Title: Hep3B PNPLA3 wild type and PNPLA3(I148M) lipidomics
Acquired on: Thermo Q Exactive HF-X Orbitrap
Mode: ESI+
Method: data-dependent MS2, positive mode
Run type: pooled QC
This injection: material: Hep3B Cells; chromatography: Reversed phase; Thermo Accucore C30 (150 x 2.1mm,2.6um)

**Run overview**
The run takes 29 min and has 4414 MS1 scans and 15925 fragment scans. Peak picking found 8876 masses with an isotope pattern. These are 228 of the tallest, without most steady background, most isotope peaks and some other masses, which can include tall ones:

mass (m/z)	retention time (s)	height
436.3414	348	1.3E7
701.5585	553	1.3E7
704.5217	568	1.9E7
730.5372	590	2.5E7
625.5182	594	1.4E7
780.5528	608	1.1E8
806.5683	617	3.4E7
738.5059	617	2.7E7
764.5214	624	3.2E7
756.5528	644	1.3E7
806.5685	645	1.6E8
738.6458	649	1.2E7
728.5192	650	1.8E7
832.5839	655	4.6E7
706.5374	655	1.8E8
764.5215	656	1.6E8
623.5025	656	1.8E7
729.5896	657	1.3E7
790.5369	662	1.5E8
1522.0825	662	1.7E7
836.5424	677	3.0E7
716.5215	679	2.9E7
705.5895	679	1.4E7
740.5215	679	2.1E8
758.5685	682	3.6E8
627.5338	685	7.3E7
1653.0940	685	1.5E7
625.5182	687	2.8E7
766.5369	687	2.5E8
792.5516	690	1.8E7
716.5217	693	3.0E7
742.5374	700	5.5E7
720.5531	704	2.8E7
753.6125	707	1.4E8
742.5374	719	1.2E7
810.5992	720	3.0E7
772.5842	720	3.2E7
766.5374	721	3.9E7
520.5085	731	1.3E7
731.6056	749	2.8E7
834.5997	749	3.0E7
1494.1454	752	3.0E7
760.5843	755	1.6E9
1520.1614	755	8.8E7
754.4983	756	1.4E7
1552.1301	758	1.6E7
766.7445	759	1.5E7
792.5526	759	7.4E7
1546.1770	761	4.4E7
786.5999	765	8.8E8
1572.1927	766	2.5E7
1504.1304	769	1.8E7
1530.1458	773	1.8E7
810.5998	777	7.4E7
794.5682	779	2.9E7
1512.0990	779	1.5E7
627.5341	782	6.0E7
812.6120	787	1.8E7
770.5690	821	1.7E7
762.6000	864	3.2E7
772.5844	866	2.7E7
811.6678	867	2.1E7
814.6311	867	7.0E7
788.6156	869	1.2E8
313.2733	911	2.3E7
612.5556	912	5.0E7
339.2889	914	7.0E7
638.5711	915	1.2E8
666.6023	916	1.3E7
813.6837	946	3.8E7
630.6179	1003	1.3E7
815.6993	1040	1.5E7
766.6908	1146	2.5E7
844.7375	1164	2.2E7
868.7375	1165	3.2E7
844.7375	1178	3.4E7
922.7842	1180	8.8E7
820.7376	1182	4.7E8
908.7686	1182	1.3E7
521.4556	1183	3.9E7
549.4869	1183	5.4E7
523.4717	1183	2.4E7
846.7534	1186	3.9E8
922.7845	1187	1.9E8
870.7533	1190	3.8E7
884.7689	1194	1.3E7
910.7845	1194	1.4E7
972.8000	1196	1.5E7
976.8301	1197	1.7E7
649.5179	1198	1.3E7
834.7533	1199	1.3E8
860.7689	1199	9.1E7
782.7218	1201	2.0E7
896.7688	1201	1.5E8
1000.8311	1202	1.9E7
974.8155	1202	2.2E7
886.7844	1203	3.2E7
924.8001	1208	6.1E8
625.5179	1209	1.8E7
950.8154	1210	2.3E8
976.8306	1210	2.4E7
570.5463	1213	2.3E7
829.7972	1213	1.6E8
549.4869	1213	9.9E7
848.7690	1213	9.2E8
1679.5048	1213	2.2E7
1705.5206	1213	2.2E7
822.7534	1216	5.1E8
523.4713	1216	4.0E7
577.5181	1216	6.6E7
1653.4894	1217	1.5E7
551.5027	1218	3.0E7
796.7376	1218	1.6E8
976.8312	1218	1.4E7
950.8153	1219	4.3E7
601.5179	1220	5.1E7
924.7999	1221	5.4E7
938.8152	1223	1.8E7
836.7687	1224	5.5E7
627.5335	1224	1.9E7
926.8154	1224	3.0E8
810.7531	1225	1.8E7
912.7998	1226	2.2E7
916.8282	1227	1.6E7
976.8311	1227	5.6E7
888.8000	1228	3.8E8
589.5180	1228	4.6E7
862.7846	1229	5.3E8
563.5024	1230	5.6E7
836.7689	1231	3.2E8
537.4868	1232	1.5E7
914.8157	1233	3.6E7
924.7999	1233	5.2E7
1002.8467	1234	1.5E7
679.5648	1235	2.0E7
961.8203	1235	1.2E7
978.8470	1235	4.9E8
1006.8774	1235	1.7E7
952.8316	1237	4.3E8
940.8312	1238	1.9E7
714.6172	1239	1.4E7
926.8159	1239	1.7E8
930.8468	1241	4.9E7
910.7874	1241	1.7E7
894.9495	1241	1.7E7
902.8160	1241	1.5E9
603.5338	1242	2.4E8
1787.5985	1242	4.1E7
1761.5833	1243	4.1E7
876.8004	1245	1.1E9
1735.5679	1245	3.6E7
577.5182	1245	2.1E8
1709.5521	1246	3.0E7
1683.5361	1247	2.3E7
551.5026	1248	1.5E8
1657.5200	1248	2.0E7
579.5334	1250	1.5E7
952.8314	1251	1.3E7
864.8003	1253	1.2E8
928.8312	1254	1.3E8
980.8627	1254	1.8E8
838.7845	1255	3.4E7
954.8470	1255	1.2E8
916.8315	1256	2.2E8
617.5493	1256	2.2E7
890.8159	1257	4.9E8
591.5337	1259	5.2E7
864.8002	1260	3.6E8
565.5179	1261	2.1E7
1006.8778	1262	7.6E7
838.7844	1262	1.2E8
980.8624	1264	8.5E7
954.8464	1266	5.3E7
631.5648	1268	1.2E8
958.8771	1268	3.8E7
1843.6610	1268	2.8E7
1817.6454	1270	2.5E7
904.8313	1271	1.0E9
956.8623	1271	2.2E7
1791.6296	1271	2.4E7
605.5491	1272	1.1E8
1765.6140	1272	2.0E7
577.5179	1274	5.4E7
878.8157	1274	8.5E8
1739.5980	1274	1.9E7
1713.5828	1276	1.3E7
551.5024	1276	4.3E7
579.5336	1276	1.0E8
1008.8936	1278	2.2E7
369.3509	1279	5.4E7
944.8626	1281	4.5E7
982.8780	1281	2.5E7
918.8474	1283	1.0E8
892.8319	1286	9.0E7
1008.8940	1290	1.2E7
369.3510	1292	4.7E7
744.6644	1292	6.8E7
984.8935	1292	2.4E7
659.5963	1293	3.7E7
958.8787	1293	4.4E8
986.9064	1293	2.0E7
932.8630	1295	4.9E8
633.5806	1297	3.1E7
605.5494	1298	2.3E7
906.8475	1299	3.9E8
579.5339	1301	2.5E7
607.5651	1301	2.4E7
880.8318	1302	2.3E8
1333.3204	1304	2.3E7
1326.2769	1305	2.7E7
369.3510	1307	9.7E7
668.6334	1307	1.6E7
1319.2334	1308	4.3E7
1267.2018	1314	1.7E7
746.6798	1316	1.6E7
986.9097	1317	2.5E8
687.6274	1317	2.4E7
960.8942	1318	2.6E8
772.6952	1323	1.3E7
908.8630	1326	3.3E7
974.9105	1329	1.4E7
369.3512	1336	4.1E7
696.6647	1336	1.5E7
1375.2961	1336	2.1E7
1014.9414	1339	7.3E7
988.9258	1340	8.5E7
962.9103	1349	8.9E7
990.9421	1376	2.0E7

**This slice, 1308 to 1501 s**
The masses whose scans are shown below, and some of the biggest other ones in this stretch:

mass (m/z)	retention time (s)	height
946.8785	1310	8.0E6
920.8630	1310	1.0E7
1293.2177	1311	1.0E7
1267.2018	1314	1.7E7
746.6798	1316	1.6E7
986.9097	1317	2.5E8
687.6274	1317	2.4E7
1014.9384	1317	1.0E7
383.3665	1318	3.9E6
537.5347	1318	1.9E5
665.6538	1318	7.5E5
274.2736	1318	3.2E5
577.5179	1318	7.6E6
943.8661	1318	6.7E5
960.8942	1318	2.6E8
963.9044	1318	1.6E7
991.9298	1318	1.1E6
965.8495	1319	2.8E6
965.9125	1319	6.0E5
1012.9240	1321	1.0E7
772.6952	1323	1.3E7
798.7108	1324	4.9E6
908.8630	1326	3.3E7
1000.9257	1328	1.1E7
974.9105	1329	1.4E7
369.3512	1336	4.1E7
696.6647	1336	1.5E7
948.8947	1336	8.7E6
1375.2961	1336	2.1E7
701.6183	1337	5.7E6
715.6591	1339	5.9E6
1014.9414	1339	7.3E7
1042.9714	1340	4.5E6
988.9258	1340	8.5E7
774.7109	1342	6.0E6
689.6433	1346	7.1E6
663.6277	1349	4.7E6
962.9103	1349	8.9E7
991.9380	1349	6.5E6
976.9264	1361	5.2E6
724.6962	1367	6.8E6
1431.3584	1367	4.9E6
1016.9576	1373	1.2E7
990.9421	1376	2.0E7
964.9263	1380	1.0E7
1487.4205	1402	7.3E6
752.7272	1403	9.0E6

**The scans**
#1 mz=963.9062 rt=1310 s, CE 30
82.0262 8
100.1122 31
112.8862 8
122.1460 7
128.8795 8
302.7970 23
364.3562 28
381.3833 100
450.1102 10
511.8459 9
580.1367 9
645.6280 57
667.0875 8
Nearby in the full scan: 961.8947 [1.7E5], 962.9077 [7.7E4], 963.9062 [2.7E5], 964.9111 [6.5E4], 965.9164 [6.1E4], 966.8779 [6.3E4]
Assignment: The ion is C60H119N2O6+. Another ion of the same compound would help confirm this.

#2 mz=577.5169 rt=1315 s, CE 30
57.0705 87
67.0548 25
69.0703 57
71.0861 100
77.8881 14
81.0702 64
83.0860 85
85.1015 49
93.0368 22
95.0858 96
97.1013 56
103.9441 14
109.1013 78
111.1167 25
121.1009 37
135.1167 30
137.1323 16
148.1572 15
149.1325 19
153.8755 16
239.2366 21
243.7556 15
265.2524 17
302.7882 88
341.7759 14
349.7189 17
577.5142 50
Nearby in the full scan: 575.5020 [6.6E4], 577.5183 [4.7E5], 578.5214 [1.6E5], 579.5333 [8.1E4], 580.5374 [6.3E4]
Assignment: Unassigned.

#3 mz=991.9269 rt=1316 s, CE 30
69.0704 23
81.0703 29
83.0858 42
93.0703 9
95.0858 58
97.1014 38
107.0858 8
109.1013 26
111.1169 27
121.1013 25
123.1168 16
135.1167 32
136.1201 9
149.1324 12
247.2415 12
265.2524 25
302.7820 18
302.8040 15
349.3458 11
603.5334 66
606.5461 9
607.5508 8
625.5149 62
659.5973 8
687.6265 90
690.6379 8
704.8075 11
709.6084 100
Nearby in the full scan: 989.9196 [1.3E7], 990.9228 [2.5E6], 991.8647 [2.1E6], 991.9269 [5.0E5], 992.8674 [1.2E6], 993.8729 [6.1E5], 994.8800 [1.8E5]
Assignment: Unknown. The spectrum may be mixed.

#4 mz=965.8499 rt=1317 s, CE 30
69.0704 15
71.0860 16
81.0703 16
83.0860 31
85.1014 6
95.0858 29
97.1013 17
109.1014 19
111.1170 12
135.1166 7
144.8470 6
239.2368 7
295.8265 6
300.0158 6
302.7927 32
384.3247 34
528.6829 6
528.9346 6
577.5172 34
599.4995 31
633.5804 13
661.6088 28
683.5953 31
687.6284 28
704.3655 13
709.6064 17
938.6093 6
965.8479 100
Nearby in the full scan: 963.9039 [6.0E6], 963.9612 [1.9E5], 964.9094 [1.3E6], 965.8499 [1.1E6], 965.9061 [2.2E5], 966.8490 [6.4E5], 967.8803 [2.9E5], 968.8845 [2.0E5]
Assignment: Best ion formula, uncertain: C61H114NaO6+.
Peak formulas, by exact mass:
69.0704: C5H9+
71.0860: C5H11+
81.0703: C6H9+
83.0860: C6H11+
85.1014: C6H13+
95.0858: C7H11+
97.1013: C7H13+
109.1014: C8H13+
111.1170: C8H15+
135.1166: C10H15+
239.2368: C16H31O+
577.5172: C35H70NaO4+
633.5804: C39H78NaO4+
683.5953: C43H80NaO4+
965.8479: C61H114NaO6+ (precursor)

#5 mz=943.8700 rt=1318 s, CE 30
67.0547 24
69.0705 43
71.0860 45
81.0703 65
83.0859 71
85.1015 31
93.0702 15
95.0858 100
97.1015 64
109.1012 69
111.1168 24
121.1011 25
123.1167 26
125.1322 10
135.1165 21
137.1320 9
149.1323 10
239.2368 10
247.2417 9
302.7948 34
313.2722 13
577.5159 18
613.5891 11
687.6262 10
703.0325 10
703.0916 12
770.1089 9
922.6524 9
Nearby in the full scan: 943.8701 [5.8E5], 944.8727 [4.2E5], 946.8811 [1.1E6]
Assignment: Appears at about the same time as scan 4, and together they fit one molecule, C61H114O6, as [M+Na]+ there and [M+H]+ here. Without that clue: Unknown.

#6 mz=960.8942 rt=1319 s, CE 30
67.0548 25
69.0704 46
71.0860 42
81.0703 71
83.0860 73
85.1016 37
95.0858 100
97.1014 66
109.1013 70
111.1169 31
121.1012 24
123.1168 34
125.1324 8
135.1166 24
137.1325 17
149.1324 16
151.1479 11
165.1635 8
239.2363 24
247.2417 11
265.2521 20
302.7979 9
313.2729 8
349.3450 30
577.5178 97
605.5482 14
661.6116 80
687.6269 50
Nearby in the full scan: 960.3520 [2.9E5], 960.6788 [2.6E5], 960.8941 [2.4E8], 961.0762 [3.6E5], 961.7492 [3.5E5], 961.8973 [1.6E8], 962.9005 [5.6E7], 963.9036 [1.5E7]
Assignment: Comes out with scan 4, and together they fit one molecule, C61H114O6, as [M+Na]+ there and [M+NH4]+ here. [M+NH4]+ of TG 58:2, C61H114O6 (rule-based lipid annotation).
Peak formulas, by exact mass:
67.0548: C5H7+
69.0704: C5H9+
71.0860: C5H11+
81.0703: C6H9+
83.0860: C6H11+
85.1016: C6H13+
95.0858: C7H11+
97.1014: C7H13+
109.1013: C8H13+
111.1169: C8H15+
121.1012: C9H13+
123.1168: C9H15+
125.1324: C9H17+
135.1166: C10H15+
137.1325: C10H17+
149.1324: C11H17+
151.1479: C11H19+
165.1635: C12H21+
247.2417: C18H31+

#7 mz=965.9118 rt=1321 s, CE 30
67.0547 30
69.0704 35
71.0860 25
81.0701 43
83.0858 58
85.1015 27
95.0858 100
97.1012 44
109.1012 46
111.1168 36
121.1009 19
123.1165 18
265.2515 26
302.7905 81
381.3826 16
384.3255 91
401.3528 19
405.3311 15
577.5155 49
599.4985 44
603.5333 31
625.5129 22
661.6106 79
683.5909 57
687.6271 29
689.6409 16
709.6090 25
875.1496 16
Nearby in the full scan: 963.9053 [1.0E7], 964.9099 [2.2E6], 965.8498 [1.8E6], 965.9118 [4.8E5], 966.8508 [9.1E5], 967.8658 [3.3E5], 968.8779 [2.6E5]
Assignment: No annotation. The spectrum may be mixed.

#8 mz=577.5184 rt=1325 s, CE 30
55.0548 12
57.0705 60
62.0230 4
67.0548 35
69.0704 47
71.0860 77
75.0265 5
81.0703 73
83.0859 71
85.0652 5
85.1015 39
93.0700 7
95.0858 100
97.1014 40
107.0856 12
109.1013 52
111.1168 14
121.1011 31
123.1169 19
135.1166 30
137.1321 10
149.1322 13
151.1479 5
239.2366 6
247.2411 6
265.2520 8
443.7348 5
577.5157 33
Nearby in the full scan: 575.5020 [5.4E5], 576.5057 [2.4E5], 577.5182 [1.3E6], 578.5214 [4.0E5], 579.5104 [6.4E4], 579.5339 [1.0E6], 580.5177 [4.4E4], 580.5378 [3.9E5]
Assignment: The ion is C37H69O4+.
Peak formulas, by exact mass:
55.0548: C4H7+
57.0705: C4H9+
67.0548: C5H7+
69.0704: C5H9+
71.0860: C5H11+
81.0703: C6H9+
83.0859: C6H11+
85.0652: C5H9O+
85.1015: C6H13+
93.0700: C7H9+
95.0858: C7H11+
97.1014: C7H13+
107.0856: C8H11+
109.1013: C8H13+
111.1168: C8H15+
121.1011: C9H13+
123.1169: C9H15+
135.1166: C10H15+
137.1321: C10H17+
149.1322: C11H17+
151.1479: C11H19+
239.2366: C16H31O+
577.5157: C37H69O4+ (precursor)

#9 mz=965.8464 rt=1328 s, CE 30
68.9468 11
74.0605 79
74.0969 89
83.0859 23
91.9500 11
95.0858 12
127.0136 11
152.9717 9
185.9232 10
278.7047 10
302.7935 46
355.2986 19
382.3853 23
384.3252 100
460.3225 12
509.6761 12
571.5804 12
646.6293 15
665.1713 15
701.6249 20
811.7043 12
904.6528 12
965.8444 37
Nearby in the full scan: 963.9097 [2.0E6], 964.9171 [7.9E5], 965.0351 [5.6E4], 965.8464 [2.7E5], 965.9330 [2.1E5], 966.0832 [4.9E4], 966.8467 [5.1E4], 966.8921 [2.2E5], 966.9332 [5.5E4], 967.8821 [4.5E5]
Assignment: Elutes with scan 6, and the two masses fit one molecule, C61H114O6, as [M+NH4]+ there and [M+Na]+ here. So this ion is probably C61H114NaO6+.

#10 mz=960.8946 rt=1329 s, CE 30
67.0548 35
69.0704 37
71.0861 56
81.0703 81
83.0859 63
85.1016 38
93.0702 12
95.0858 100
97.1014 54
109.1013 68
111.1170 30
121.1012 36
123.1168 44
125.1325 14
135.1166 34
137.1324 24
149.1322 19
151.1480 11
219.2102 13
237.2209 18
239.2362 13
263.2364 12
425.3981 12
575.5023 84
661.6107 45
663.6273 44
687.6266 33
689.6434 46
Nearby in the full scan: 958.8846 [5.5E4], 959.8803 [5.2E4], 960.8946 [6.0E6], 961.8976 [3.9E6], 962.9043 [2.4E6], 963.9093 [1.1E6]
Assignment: This mass peaks at the same time as that of scan 4, and the two masses fit one molecule, C61H114O6, as [M+Na]+ there and [M+NH4]+ here. Lipid: TG 58:2 (C61H114O6, [M+NH4]+).
Peak formulas, by exact mass:
67.0548: C5H7+
69.0704: C5H9+
71.0861: C5H11+
81.0703: C6H9+
83.0859: C6H11+
85.1016: C6H13+
93.0702: C7H9+
95.0858: C7H11+
97.1014: C7H13+
109.1013: C8H13+
111.1170: C8H15+
121.1012: C9H13+
123.1168: C9H15+
125.1325: C9H17+
135.1166: C10H15+
137.1324: C10H17+
149.1322: C11H17+
151.1480: C11H19+
219.2102: C16H27+
237.2209: C16H29O+

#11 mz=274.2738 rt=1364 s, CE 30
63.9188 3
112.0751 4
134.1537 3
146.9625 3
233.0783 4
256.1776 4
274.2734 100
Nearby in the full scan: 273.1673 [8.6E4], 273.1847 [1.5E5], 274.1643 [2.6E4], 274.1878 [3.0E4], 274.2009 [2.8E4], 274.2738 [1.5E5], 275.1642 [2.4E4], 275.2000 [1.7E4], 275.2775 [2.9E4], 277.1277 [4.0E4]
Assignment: Best ion formula, uncertain: C16H36NO2+.

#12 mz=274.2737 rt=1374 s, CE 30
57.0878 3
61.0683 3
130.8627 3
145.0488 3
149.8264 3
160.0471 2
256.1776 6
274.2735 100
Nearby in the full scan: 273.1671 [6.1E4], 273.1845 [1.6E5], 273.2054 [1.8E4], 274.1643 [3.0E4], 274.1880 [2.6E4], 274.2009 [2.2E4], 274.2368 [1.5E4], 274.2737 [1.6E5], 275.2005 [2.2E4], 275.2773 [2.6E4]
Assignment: Best ion formula, uncertain: C16H36NO2+.

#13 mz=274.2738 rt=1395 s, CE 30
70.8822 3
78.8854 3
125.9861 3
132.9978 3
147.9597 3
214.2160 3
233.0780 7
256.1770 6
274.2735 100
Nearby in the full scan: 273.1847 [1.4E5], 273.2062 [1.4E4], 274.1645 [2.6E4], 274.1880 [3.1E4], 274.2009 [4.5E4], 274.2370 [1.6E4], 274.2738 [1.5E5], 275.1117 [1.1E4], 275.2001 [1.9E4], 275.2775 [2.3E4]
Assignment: Best ion formula, uncertain: C16H36NO2+.

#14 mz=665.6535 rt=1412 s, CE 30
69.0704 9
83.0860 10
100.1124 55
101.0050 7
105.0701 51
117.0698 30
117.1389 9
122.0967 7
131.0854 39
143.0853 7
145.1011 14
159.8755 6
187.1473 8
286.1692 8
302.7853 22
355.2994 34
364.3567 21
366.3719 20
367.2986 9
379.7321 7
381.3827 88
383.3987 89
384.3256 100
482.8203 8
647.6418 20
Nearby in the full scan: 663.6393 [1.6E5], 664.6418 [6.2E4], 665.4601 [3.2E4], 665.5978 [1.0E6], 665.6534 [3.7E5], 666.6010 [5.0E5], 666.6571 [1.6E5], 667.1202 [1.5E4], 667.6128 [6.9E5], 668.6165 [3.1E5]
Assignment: C42H85N2O3+; most likely C42H84N2O3 as [M+H]+. No structure assigned. The spectrum may be mixed.

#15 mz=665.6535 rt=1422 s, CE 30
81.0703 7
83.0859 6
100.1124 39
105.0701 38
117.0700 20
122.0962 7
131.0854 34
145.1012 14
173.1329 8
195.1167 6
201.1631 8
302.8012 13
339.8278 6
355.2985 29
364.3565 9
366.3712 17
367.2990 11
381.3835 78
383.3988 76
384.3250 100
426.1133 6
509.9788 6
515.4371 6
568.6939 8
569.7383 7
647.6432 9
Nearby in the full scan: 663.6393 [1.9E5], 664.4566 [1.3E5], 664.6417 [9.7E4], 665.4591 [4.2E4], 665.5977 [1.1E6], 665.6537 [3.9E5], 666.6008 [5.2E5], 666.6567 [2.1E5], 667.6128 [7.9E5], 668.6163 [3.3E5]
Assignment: C42H85N2O3+; most likely C42H84N2O3 as [M+H]+. No structure assigned. The spectrum may be mixed.

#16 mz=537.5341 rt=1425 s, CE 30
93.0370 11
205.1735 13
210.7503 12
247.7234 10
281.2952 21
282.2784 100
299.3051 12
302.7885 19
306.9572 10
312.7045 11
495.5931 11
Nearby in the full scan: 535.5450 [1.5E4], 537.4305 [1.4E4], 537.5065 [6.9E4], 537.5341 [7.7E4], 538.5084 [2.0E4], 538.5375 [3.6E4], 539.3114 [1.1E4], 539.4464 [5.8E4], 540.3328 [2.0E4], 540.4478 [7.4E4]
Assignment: Best ion formula, uncertain: C34H69N2O2+. The spectrum may be mixed.

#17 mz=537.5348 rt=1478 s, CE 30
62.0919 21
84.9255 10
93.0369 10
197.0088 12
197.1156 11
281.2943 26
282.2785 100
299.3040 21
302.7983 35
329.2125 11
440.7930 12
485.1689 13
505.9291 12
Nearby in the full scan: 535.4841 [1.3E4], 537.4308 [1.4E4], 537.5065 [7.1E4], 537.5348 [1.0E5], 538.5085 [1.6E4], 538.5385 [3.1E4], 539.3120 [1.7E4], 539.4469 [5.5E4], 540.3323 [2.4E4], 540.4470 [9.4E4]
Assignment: Best ion formula, uncertain: C34H69N2O2+.

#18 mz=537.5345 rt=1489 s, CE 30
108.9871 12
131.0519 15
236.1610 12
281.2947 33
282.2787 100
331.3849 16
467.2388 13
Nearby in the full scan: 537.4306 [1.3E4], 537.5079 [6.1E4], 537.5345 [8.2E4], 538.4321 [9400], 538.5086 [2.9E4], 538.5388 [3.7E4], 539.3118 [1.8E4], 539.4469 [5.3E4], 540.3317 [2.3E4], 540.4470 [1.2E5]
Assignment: Best ion formula, uncertain: C34H69N2O2+.

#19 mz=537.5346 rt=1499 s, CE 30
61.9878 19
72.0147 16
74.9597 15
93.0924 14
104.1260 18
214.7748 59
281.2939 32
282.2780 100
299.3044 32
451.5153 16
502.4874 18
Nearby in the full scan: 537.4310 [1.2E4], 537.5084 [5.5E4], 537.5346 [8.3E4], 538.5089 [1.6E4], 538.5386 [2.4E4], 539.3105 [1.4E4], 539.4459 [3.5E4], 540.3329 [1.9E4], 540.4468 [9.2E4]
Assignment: Best ion formula, uncertain: C34H69N2O2+.

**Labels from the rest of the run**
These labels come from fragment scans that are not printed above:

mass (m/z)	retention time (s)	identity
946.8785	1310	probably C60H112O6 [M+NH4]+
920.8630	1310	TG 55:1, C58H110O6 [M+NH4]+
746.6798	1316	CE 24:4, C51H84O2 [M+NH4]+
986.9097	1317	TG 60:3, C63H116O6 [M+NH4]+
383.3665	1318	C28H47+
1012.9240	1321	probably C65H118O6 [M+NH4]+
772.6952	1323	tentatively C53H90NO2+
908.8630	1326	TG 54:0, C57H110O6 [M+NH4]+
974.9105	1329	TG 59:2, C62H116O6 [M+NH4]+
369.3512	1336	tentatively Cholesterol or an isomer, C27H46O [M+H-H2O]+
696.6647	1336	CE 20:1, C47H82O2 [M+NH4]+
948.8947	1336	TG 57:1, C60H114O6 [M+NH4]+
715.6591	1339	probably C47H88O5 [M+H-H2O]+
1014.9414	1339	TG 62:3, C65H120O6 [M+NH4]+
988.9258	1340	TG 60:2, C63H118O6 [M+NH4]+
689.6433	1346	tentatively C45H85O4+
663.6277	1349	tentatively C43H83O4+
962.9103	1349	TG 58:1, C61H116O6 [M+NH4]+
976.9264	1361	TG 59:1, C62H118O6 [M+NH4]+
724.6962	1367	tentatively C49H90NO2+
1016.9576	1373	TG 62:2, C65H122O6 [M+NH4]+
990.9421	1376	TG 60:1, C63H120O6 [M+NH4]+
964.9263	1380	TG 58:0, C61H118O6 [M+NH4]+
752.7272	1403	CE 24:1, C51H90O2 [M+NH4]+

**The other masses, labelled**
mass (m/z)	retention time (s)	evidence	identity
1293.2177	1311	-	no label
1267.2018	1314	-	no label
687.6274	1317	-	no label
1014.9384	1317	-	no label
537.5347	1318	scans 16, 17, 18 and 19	tentatively C34H69N2O2+ (the spectrum may be mixed)
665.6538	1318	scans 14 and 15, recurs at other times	probably C42H84N2O3 [M+H]+ (the spectrum may be mixed) (perhaps background, or a peak's tail)
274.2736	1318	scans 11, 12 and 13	tentatively C16H36NO2+
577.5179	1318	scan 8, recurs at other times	C37H69O4+ (perhaps background, or a peak's tail)
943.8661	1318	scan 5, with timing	probably [M+H]+ of the molecule that gives 960.8942 (TG 58:2)
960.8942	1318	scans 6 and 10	TG 58:2, C61H114O6 [M+NH4]+
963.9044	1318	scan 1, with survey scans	probably an isotope peak of 960.8942, and not the ion that its scan alone suggests
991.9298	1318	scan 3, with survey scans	probably an isotope peak of 986.9097
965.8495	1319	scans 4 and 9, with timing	probably [M+Na]+ of the molecule that gives 960.8942 (TG 58:2)
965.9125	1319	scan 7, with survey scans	probably an isotope peak of 960.8942
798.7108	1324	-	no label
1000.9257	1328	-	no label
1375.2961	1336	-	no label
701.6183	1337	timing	probably [M+Na]+ of the molecule that gives 696.6647 (CE 20:1)
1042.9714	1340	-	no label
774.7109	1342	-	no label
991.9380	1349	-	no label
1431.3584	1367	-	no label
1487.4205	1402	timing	probably [2M+NH4]+ of the molecule that gives 752.7272 (CE 24:1)

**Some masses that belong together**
- At 1318 s, 3 masses probably come from one molecule, TG 58:2 (C61H114O6): 960.8942 [M+NH4]+, 943.8661 [M+H]+ and 965.8495 [M+Na]+.
- At 1336 s, 2 masses probably come from one molecule, CE 20:1 (C47H82O2): 696.6647 [M+NH4]+ and 701.6183 [M+Na]+.
- At 1403 s, 2 masses probably come from one molecule, CE 24:1 (C51H90O2): 752.7272 [M+NH4]+ and 1487.4205 [2M+NH4]+.